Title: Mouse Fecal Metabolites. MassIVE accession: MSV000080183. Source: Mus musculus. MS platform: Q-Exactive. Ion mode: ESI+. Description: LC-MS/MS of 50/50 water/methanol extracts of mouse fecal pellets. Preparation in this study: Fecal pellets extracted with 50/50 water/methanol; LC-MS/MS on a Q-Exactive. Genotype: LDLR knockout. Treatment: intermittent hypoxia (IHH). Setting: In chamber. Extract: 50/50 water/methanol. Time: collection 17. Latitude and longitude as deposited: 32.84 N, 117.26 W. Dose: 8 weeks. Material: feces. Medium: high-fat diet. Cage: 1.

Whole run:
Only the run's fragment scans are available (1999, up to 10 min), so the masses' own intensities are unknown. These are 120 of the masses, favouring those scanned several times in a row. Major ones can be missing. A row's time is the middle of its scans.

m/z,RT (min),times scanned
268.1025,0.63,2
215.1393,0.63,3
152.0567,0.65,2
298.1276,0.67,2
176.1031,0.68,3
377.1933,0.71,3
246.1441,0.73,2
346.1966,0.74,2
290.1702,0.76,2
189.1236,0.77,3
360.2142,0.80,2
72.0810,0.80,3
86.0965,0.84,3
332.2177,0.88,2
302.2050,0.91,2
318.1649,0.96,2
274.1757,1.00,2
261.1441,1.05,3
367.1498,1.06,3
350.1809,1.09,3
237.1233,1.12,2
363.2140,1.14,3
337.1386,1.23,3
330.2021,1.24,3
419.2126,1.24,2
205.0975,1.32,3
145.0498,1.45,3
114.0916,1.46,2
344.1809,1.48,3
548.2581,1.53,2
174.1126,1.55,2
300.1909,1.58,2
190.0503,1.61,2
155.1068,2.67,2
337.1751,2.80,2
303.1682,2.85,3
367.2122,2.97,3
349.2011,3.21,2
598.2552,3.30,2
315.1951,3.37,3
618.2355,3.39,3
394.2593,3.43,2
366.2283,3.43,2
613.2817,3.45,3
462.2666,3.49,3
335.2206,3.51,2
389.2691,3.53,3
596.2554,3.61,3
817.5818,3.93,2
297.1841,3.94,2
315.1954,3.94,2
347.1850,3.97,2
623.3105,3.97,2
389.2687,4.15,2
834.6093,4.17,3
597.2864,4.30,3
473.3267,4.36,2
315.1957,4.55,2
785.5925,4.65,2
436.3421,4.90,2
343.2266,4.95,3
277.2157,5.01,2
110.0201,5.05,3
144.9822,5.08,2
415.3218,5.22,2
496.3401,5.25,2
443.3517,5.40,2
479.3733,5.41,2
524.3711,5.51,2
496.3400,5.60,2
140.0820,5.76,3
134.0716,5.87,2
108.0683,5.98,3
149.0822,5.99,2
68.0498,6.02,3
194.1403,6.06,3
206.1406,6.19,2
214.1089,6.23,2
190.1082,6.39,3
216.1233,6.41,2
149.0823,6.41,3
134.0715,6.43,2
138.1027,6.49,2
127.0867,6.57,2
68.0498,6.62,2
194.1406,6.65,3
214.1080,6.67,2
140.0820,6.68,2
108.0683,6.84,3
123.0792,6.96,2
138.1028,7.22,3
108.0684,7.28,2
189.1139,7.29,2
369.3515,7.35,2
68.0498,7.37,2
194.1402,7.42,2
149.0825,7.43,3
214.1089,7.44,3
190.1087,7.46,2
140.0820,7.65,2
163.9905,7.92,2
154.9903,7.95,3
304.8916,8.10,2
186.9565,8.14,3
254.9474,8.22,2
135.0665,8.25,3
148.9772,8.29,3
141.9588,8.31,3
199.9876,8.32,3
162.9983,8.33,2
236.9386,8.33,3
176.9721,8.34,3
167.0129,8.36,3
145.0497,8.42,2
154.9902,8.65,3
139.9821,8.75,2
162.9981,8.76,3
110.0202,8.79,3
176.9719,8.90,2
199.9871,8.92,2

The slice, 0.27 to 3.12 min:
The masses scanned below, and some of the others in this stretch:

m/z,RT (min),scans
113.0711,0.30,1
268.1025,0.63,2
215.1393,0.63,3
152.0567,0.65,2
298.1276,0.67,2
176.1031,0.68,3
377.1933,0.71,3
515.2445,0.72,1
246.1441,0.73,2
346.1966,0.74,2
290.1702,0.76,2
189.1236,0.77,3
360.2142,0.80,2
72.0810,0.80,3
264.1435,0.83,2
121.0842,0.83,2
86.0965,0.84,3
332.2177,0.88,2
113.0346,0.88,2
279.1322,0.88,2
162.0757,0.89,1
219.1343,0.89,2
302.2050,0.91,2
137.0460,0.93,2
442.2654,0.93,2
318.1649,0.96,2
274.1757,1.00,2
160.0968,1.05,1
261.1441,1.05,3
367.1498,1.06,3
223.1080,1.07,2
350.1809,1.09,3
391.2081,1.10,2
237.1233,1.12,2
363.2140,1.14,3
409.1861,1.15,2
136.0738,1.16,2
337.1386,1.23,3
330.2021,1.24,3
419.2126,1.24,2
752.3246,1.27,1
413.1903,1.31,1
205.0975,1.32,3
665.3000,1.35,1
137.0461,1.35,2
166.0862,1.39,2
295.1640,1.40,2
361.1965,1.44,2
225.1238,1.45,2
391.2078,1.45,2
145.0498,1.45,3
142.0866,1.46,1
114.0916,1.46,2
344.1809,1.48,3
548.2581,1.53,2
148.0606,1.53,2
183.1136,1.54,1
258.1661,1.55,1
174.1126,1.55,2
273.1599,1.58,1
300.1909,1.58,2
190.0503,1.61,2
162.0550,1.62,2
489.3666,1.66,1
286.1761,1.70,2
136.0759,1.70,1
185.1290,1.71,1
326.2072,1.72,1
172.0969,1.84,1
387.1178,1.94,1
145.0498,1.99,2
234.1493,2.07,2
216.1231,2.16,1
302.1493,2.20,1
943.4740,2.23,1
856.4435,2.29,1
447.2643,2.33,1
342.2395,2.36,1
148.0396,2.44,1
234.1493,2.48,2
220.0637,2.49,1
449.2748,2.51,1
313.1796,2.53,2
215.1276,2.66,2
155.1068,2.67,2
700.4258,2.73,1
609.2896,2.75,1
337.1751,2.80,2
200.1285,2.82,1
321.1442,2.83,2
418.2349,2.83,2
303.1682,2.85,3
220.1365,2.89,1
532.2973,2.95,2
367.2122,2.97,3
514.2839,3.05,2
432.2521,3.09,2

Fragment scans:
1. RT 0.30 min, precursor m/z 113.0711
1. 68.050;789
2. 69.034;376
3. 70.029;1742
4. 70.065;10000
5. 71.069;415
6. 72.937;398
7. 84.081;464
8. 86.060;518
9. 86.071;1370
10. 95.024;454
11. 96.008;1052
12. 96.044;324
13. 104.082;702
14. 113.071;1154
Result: Composition C5H9N2O+; not identified further. May be an in-source fragment. (p = 0.99).
Fragment ions:
113.071 precursor
86.060 C4H8NO+
70.065 C4H8N+
70.029 C3H4NO+
68.050 C4H6N+

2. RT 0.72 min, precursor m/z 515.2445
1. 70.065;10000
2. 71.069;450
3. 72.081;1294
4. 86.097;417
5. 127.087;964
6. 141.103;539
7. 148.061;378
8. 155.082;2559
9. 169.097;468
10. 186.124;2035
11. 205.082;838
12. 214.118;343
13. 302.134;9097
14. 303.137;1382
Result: Likely formula C21H34N6O9 ([M+H]+, ion C21H35N6O9+). (p = 0.99). Class: Carboxylic acids and derivatives.
Chance of each structure for C21H34N6O9 [M+H]+:
CC(C)C(NC(=O)C(N)CC(N)=O)C(=O)N1CCCC1C(=O)NCC(=O)NC(CCC(=O)O)C(=O)O (in silico) (0.21)
other (0.79)
Fragment ions:
302.134 C12H20N3O6+
205.082 C7H13N2O5+
186.124 C8H16N3O2+
169.097 C8H13N2O2+
155.082 C7H11N2O2+
141.103 C7H13N2O+
127.087 C6H11N2O+
86.097 C5H12N+
72.081 C4H10N+
70.065 C4H8N+

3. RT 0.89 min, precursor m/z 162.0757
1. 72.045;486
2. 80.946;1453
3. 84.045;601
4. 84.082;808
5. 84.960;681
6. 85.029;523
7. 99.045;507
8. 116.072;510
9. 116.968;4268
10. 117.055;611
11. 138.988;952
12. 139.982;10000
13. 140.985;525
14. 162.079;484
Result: Composition C6H12NO4+; not identified further. This scan alone may not settle the call. Much of the strong signal is not assigned to this ion.

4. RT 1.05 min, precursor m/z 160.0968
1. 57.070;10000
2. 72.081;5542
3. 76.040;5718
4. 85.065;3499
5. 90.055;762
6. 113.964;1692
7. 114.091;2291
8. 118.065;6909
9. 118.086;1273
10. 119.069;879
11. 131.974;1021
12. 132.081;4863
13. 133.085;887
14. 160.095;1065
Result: Likely formula C7H13NO3 ([M+H]+, ion C7H14NO3+). (p = 0.95). Class: Carboxylic acids and derivatives.
Chance of each structure for C7H13NO3 [M+H]+:
Gly-C5:0, CCCCC(=O)NCC(=O)O (0.29)
Isovalerylglycine, CC(C)CC(=O)NCC(=O)O (0.15)
2-methylbutyrylglycine, CCC(C)C(=O)NCC(=O)O (0.05)
other (0.51)
Fragment ions:
160.095 precursor
118.086 C5H12NO2+
114.091 C6H12NO+
90.055 C3H8NO2+
85.065 C5H9O+
76.040 C2H6NO2+
72.081 C4H10N+
57.070 C4H9+

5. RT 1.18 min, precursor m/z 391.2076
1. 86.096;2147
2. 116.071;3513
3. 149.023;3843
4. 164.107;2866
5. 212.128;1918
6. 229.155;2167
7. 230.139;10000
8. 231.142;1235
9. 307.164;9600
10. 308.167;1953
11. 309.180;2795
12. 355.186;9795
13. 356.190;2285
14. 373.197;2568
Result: Likely formula C17H30N2O8 ([M+H]+, ion C17H31N2O8+). (p = 0.91). Class: Carboxylic acids and derivatives.
Chance of each structure for C17H30N2O8 [M+H]+:
CC(C)CC(NCC(=O)C(O)C(O)C(O)CO)C(=O)N1CCCC1C(=O)O (in silico) (0.17)
CCC(C)C(NCC(=O)C(O)C(O)C(O)CO)C(=O)N1CCCC1C(=O)O (in silico) (0.03)
other (0.80)
Fragment ions:
373.197 C17H29N2O7+
355.186 C17H27N2O6+
309.180 C16H25N2O4+
307.164 C16H23N2O4+
230.139 C11H20NO4+
229.155 C11H21N2O3+
212.128 C11H18NO3+
164.107 C10H14NO+
149.023 C8H5O3+
116.071 C5H10NO2+
86.096 C5H12N+

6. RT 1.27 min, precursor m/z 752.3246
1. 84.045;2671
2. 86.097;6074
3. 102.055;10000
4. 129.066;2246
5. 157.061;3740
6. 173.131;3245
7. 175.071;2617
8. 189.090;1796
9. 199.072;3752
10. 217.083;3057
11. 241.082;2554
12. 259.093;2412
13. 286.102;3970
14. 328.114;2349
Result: Ion formula probably C29H50N7O16+. (p = 0.62).
Fragment ions:
286.102 C11H16N3O6+
241.082 C10H13N2O5+
175.071 C6H11N2O4+
157.061 C6H9N2O3+
129.066 C5H9N2O2+
102.055 C4H8NO2+
86.097 C5H12N+
84.045 C4H6NO+

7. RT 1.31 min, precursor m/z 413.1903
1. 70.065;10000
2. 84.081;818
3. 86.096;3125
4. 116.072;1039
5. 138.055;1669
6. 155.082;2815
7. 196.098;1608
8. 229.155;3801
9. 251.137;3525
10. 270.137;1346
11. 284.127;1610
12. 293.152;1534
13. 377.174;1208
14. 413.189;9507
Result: Likely formula C17H30N2O8 ([M+Na]+, ion C17H30N2NaO8+). (p = 0.82). Class: Carboxylic acids and derivatives. This ion alone may not settle the call.
Fragment ions:
413.189 precursor
270.137 C16H18N2O2+•
251.137 C11H20N2NaO3+
229.155 C11H21N2O3+
196.098 C10H14NO3+
155.082 C7H11N2O2+
138.055 C7H8NO2+
86.096 C5H12N+
84.081 C5H10N+
70.065 C4H8N+

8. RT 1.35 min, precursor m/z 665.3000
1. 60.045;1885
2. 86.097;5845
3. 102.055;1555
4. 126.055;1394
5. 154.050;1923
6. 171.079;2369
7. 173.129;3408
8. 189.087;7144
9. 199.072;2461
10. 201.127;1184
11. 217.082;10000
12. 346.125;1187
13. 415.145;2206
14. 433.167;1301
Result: Likely formula C26H44N6O14 ([M+H]+, ion C26H45N6O14+). (p = 0.91). Class: Polypeptides.
Fragment ions:
217.082 C8H13N2O5+
201.127 C14H17O+
189.087 C7H13N2O4+
173.129 C8H17N2O2+
171.079 C10H9N3+•
154.050 C7H8NO3+
126.055 C6H8NO2+
102.055 C4H8NO2+
86.097 C5H12N+
60.045 C2H6NO+

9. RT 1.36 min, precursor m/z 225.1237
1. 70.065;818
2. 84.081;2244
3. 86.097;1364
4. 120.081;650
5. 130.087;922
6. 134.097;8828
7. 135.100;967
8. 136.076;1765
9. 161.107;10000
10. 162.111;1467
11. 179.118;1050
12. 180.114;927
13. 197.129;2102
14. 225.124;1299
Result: Likely formula C11H16N2O3 ([M+H]+, ion C11H17N2O3+). (p = 0.79). Class: Carboxylic acids and derivatives.
Chance of each structure for C11H16N2O3 [M+H]+:
2-amino-6-(2-formylpyrrol-1-yl)hexanoic acid, NC(CCCCn1cccc1C=O)C(=O)O (0.20)
O=CNC(CCCCn1cccc1)C(=O)O (in silico) (0.05)
other (0.75)
Fragment ions:
225.124 precursor
197.129 C10H17N2O2+
179.118 C10H15N2O+
161.107 C10H13N2+
136.076 C8H10NO+
134.097 C9H12N+
130.087 C6H12NO2+
120.081 C8H10N+
86.097 C5H12N+
84.081 C5H10N+
70.065 C4H8N+

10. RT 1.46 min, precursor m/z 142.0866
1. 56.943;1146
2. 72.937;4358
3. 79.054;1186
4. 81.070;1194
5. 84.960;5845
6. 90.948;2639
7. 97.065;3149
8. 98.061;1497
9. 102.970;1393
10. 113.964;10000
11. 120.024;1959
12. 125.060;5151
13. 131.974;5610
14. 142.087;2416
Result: Ion formula probably C7H12NO2+. May be an in-source fragment. Much of the strong signal is not assigned to this ion.

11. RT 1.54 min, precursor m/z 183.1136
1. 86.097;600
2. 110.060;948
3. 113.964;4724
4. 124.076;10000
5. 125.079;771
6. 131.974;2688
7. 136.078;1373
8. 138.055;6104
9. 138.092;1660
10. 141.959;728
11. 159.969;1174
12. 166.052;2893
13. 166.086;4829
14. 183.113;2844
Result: Ion formula probably C9H15N2O2+. The call may need more than this one scan. (p = 0.76).
Fragment ions:
183.113 precursor
166.086 C9H12NO2+
138.092 C8H12NO+
138.055 C7H8NO2+
124.076 C7H10NO+
110.060 C6H8NO+
86.097 C5H12N+

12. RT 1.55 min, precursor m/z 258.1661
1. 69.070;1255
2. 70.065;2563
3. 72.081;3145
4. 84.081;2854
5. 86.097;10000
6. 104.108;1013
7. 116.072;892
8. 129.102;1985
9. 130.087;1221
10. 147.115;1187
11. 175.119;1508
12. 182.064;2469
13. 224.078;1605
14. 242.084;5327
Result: Small ions: 86.097 C5H12N+, 72.081 C4H10N+.

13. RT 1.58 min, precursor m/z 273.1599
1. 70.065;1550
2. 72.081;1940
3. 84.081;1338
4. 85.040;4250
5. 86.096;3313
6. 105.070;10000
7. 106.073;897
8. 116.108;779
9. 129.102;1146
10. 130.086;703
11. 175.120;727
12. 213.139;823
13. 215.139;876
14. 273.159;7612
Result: Ion formula probably C16H21N2O2+. (p = 0.60).
Fragment ions:
273.159 precursor
213.139 C14H17N2+
130.086 C6H12NO2+
129.102 C6H13N2O+
105.070 C8H9+
86.096 C5H12N+
85.040 C3H5N2O+
84.081 C5H10N+
72.081 C4H10N+
70.065 C4H8N+

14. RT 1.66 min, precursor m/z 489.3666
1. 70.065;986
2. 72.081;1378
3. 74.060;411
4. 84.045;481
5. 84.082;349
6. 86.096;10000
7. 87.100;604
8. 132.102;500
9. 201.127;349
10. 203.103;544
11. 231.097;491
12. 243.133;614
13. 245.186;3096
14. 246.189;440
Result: Composition C24H49N4O6+; not identified further. (p = 0.98). Class: Carboxylic acids and derivatives.
Chance of each structure for C12H24N2O3 [2M+H]+:
H-Leu-Ile-OH, CCC(C)C(NC(=O)C(N)CC(C)C)C(=O)O (0.27)
Leucylleucine, CC(C)CC(N)C(=O)NC(CC(C)C)C(=O)O (0.13)
Isoleucylisoleucine, CCC(C)C(N)C(=O)NC(C(=O)O)C(C)CC (0.11)
H-Ile-Leu-OH, CCC(C)C(N)C(=O)NC(CC(C)C)C(=O)O (0.09)
other (0.40)
Fragment ions:
245.186 C12H25N2O3+
243.133 C11H19N2O4+
231.097 C9H15N2O5+
203.103 C8H15N2O4+
132.102 C6H14NO2+
86.096 C5H12N+
84.045 C4H6NO+
74.060 C3H8NO+
72.081 C4H10N+
70.065 C4H8N+

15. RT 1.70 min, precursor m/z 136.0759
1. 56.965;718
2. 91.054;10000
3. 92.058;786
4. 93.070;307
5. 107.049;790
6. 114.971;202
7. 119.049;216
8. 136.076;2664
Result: Composition C8H10NO+; not identified further. (p = 1.00).
Fragment ions:
136.076 precursor
107.049 C7H7O+
91.054 C7H7+

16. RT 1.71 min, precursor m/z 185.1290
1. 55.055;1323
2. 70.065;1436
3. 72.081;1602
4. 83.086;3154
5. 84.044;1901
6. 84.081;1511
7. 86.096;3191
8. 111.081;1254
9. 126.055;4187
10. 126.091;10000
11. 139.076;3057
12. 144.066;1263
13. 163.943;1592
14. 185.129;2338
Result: Composition C9H17N2O2+; not identified further. (p = 0.96).
Fragment ions:
185.129 precursor
139.076 C8H11O2+
126.091 C7H12NO+
126.055 C6H8NO2+
111.081 C7H11O+
86.096 C5H12N+
84.081 C5H10N+
84.044 C4H6NO+
83.086 C6H11+
72.081 C4H10N+
70.065 C4H8N+
55.055 C4H7+

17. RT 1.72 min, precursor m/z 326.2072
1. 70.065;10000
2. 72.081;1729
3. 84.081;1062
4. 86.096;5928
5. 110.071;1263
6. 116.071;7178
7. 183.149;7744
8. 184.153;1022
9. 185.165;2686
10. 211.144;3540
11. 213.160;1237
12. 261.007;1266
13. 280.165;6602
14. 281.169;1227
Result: Likely formula C16H27N3O4 ([M+H]+, ion C16H28N3O4+). (p = 0.91). Class: Carboxylic acids and derivatives.
Chance of each structure for C16H27N3O4 [M+H]+:
Pro-Leu-Pro, CC(C)CC(NC(=O)C1CCCN1)C(=O)N1CCCC1C(=O)O (0.21)
Pro-Ile-Pro, CCC(C)C(NC(=O)C1CCCN1)C(=O)N1CCCC1C(=O)O (0.18)
other (0.61)
Fragment ions:
280.165 C14H22N3O3+
213.160 C11H21N2O2+
211.144 C11H19N2O2+
185.165 C10H21N2O+
183.149 C10H19N2O+
116.071 C5H10NO2+
110.071 C5H8N3+
86.096 C5H12N+
84.081 C5H10N+
72.081 C4H10N+
70.065 C4H8N+

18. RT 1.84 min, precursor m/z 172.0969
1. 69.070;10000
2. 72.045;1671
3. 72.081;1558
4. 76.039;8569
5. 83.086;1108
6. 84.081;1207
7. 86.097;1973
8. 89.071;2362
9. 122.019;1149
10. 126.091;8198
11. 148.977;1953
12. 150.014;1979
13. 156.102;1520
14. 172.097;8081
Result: Composition C8H14NO3+; not identified further. (p = 1.00). Class: Carboxylic acids and derivatives.
Fragment ions:
172.097 precursor
126.091 C7H12NO+
86.097 C5H12N+
84.081 C5H10N+
83.086 C6H11+
76.039 C2H6NO2+
72.081 C4H10N+
72.045 C3H6NO+
69.070 C5H9+

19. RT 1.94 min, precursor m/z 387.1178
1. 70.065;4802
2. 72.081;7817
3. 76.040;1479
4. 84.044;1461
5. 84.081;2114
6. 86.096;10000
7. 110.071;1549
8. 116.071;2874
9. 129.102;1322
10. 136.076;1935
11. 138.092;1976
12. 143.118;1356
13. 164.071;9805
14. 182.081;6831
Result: Small ions: 116.071 C5H10NO2+, 86.096 C5H12N+, 84.081 C5H10N+, 84.044 C4H6NO+, 76.040 C2H6NO2+, 72.081 C4H10N+, 70.065 C4H8N+. Candidate ion formulas, none certain: C19H19N2O7+, score 0.30.

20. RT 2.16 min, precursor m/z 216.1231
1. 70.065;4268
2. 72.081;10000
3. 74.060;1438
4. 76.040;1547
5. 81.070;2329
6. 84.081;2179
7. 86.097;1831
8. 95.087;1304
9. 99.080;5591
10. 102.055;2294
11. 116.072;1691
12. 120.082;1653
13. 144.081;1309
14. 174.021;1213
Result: Likely formula C10H17NO4 ([M+H]+, ion C10H18NO4+). (p = 0.95). Class: Carboxylic acids and derivatives.
Fragment ions:
144.081 C10H10N+
102.055 C4H8NO2+
99.080 C6H11O+
95.087 C7H11+
86.097 C5H12N+
84.081 C5H10N+
81.070 C6H9+
76.040 C2H6NO2+
74.060 C3H8NO+
72.081 C4H10N+
70.065 C4H8N+

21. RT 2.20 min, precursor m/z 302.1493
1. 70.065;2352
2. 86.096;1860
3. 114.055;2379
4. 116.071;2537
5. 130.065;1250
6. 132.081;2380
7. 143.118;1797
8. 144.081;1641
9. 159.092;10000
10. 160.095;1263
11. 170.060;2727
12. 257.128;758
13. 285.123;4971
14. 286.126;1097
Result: [M+H]+ of C16H19N3O3. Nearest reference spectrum trp-pro, O=C(C(N)Cc1c[nH]c2ccccc12)N1CCCC1C(=O)O; the fit is partial, so an isomer is as likely. Class: Carboxylic acids and derivatives.
Fragment ions:
285.123 C16H17N2O3+
257.128 C15H17N2O2+
170.060 C11H8NO+
159.092 C10H11N2+
144.081 C10H10N+
132.081 C9H10N+

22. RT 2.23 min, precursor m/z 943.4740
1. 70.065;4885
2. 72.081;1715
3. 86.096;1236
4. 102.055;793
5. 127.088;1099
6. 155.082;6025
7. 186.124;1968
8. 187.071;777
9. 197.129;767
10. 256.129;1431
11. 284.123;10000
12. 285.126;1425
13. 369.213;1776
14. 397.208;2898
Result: Likely formula C40H66N10O16 ([M+H]+, ion C40H67N10O16+). (p = 0.73).
Fragment ions:
284.123 C12H18N3O5+
256.129 C11H18N3O4+
197.129 C10H17N2O2+
187.071 C7H11N2O4+
186.124 C8H16N3O2+
155.082 C7H11N2O2+
102.055 C4H8NO2+
86.096 C5H12N+
72.081 C4H10N+
70.065 C4H8N+

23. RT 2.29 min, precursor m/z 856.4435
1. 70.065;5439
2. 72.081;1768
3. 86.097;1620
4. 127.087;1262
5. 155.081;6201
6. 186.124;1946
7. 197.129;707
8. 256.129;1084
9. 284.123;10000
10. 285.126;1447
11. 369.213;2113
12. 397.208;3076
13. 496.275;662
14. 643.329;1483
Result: Likely formula C37H61N9O14 ([M+H]+, ion C37H62N9O14+). (p = 0.97). Class: Carboxylic acids and derivatives.
Fragment ions:
256.129 C11H18N3O4+
197.129 C10H17N2O2+
186.124 C8H16N3O2+
155.081 C7H11N2O2+
127.087 C6H11N2O+
86.097 C5H12N+
72.081 C4H10N+
70.065 C4H8N+

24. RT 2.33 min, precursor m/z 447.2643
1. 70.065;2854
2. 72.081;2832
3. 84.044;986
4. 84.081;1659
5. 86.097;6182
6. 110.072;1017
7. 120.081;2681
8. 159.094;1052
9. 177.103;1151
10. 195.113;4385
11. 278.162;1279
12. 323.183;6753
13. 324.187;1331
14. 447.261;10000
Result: Small ions: 120.081 C8H10N+, 86.097 C5H12N+, 84.081 C5H10N+, 84.044 C4H6NO+, 72.081 C4H10N+, 70.065 C4H8N+.

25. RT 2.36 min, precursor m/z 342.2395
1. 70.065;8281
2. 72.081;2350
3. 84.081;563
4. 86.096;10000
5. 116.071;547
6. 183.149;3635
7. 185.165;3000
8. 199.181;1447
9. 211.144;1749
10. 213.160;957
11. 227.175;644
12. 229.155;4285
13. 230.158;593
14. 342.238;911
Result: Level 3: C17H31N3O4 | [M+H]+ | diprotin A or isomer | CCC(C)C(N)C(=O)N1CCCC1C(=O)NC(C(=O)O)C(C)CC. (Organic acids and derivatives > Carboxylic acids and derivatives).
Fragment ions:
342.238 precursor
229.155 C11H21N2O3+
211.144 C11H19N2O2+
183.149 C10H19N2O+
116.071 C5H10NO2+
86.096 C5H12N+
84.081 C5H10N+
72.081 C4H10N+
70.065 C4H8N+

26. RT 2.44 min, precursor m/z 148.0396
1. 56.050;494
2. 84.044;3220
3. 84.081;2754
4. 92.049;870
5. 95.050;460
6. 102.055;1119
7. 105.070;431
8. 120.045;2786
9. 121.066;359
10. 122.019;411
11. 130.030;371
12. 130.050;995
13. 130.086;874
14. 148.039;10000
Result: Ion formula probably C8H6NO2+. The call may need more than this one scan.

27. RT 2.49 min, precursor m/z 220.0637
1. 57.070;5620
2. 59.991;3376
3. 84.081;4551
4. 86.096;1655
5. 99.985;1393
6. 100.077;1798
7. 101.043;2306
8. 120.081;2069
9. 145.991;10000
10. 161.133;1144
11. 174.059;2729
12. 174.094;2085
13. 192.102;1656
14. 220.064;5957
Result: Likely formula C8H13NO4S ([M+H]+, ion C8H14NO4S+). (p = 0.94).
Fragment ions:
220.064 precursor
174.059 C7H12NO2S+
145.991 C4H4NO3S+
120.081 C8H10N+
99.985 C3H2NOS+
86.096 C5H12N+
84.081 C5H10N+
59.991 CH2NS+
57.070 C4H9+

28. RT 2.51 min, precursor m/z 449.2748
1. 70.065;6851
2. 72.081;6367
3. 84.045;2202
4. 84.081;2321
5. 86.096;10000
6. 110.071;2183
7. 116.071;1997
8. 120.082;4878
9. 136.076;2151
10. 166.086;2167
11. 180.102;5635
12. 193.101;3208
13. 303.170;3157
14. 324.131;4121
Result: Small ions: 136.076 C8H10NO+, 116.071 C5H10NO2+, 86.096 C5H12N+, 84.081 C5H10N+, 84.045 C4H6NO+, 72.081 C4H10N+, 70.065 C4H8N+.

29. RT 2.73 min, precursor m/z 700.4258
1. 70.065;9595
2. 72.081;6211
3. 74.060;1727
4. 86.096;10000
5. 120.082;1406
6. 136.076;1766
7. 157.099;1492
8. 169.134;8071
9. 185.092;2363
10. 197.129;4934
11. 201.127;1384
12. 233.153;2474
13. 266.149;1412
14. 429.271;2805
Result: Likely formula C32H57N7O10 ([M+H]+, ion C32H58N7O10+). (p = 0.98).
Fragment ions:
266.149 C13H20N3O3+
233.153 C15H21O2+
201.127 C14H17O+
197.129 C10H17N2O2+
185.092 C8H13N2O3+
169.134 C9H17N2O+
136.076 C8H10NO+
86.096 C5H12N+
74.060 C3H8NO+
72.081 C4H10N+
70.065 C4H8N+

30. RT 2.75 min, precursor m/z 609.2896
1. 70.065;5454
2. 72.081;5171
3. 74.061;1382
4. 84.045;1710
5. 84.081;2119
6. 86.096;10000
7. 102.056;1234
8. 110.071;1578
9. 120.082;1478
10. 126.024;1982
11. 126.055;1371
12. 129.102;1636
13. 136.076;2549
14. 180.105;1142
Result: Small ions: 86.096 C5H12N+, 84.081 C5H10N+, 84.045 C4H6NO+, 74.061 C3H8NO+, 72.081 C4H10N+, 70.065 C4H8N+.

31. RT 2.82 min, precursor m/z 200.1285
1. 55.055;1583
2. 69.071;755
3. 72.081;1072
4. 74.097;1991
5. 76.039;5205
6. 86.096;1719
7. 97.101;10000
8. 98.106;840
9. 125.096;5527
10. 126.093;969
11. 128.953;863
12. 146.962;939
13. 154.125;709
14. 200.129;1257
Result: Composition C10H18NO3+; not identified further. (p = 1.00). Class: Carboxylic acids and derivatives.
Fragment ions:
200.129 precursor
125.096 C8H13O+
97.101 C7H13+
86.096 C5H12N+
76.039 C2H6NO2+
74.097 C4H12N+
72.081 C4H10N+
69.071 C5H9+
55.055 C4H7+

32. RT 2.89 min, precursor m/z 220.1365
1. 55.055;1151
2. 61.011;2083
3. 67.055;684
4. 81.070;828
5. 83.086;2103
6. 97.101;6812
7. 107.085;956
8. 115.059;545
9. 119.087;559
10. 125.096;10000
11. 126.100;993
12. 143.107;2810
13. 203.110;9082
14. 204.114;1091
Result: Composition C10H22NO2S+; not identified further. (p = 0.96). Class: Lactones.
Fragment ions:
203.110 C10H19O2S+
143.107 C8H15O2+
125.096 C8H13O+
107.085 C8H11+
97.101 C7H13+
83.086 C6H11+
81.070 C6H9+
67.055 C5H7+
61.011 C2H5S+
55.055 C4H7+

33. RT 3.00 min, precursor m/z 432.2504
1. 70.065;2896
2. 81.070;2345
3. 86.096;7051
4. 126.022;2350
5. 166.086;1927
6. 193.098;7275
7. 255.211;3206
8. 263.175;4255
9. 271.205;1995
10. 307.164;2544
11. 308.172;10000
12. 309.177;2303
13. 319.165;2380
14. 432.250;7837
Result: Ion formula probably C23H34N3O5+. This ion alone may not settle the call. (p = 0.72).
Fragment ions:
432.250 precursor
319.165 C17H23N2O4+
308.172 C16H24N2O4+•
307.164 C16H23N2O4+
271.205 C19H27O+
263.175 C15H23N2O2+
255.211 C19H27+
193.098 C10H13N2O2+
166.086 C9H12NO2+
86.096 C5H12N+
81.070 C6H9+
70.065 C4H8N+

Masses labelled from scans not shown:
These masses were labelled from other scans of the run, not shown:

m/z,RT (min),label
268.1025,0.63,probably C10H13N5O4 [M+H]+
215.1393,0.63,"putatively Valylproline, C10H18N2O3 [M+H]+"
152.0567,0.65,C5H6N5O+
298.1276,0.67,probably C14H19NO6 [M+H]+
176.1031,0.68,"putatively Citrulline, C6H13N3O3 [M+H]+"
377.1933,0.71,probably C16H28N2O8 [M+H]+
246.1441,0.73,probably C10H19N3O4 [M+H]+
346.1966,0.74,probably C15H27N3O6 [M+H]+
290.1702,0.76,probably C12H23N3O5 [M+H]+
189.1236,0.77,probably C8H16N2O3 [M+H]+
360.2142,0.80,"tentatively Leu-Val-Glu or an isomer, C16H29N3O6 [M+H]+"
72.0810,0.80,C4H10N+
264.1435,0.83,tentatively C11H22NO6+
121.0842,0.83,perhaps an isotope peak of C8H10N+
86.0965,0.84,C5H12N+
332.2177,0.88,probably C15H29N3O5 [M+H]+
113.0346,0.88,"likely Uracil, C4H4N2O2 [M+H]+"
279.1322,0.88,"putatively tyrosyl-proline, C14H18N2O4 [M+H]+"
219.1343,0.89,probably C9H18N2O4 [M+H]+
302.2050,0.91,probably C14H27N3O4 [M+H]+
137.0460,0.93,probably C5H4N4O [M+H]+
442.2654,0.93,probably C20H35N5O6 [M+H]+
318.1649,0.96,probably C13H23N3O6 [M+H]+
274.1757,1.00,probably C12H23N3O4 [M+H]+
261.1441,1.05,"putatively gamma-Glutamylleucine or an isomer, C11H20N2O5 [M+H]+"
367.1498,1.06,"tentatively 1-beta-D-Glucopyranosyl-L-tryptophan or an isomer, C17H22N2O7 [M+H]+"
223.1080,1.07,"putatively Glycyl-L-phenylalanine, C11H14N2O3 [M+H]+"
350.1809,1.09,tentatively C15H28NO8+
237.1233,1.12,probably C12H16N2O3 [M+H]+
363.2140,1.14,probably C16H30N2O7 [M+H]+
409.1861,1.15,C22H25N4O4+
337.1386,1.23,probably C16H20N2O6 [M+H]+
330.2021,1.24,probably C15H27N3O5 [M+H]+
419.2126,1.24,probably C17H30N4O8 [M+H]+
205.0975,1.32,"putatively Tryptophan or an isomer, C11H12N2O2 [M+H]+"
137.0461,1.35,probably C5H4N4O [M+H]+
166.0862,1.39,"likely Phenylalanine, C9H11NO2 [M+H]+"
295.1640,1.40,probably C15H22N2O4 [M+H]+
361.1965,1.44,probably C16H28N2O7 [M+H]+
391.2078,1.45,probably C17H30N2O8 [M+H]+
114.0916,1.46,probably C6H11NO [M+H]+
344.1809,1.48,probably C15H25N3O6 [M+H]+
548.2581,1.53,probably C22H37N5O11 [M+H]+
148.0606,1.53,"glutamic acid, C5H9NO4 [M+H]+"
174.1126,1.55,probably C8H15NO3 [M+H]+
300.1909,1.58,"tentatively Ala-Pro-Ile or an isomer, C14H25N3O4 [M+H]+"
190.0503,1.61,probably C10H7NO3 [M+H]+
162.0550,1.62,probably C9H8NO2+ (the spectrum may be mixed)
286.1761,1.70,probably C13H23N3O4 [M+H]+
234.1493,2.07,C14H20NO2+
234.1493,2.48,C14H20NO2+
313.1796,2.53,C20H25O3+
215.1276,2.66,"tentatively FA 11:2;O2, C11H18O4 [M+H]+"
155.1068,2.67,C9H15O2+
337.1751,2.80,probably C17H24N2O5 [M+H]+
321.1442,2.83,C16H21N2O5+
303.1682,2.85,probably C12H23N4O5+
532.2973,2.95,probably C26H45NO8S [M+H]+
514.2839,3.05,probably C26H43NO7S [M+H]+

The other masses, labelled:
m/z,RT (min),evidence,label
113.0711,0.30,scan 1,C5H9N2O+
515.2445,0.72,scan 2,probably C21H34N6O9 [M+H]+
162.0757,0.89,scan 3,probably C6H12NO4+ (the spectrum may be mixed)
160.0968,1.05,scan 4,probably C7H13NO3 [M+H]+
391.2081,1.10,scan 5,probably C17H30N2O8 [M+H]+
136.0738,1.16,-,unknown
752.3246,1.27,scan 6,tentatively C29H50N7O16+
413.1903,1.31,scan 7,probably C17H30N2O8 [M+Na]+
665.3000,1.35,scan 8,probably C26H44N6O14 [M+H]+
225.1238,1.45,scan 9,probably C11H16N2O3 [M+H]+
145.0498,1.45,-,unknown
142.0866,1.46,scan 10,tentatively C7H12NO2+ (the spectrum may be mixed)
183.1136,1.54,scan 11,tentatively C9H15N2O2+
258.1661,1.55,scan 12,unknown
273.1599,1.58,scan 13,tentatively C16H21N2O2+
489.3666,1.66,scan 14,C24H49N4O6+
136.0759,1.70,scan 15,C8H10NO+
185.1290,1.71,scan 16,C9H17N2O2+
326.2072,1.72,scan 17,probably C16H27N3O4 [M+H]+
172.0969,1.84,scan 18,C8H14NO3+
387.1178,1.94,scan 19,unknown
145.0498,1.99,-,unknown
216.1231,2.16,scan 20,probably C10H17NO4 [M+H]+
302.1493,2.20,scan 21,"tentatively trp-pro or an isomer, C16H19N3O3 [M+H]+"
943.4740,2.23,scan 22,probably C40H66N10O16 [M+H]+
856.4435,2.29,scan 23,probably C37H61N9O14 [M+H]+
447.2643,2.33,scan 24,unknown
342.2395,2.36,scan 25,"tentatively diprotin A or an isomer, C17H31N3O4 [M+H]+"
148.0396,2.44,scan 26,tentatively C8H6NO2+
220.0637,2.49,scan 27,probably C8H13NO4S [M+H]+
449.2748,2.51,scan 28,unknown
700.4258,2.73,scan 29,probably C32H57N7O10 [M+H]+
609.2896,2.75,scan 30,unknown
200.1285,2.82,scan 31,C10H18NO3+
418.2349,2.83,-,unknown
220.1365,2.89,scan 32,C10H22NO2S+
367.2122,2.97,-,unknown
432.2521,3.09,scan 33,tentatively C23H34N3O5+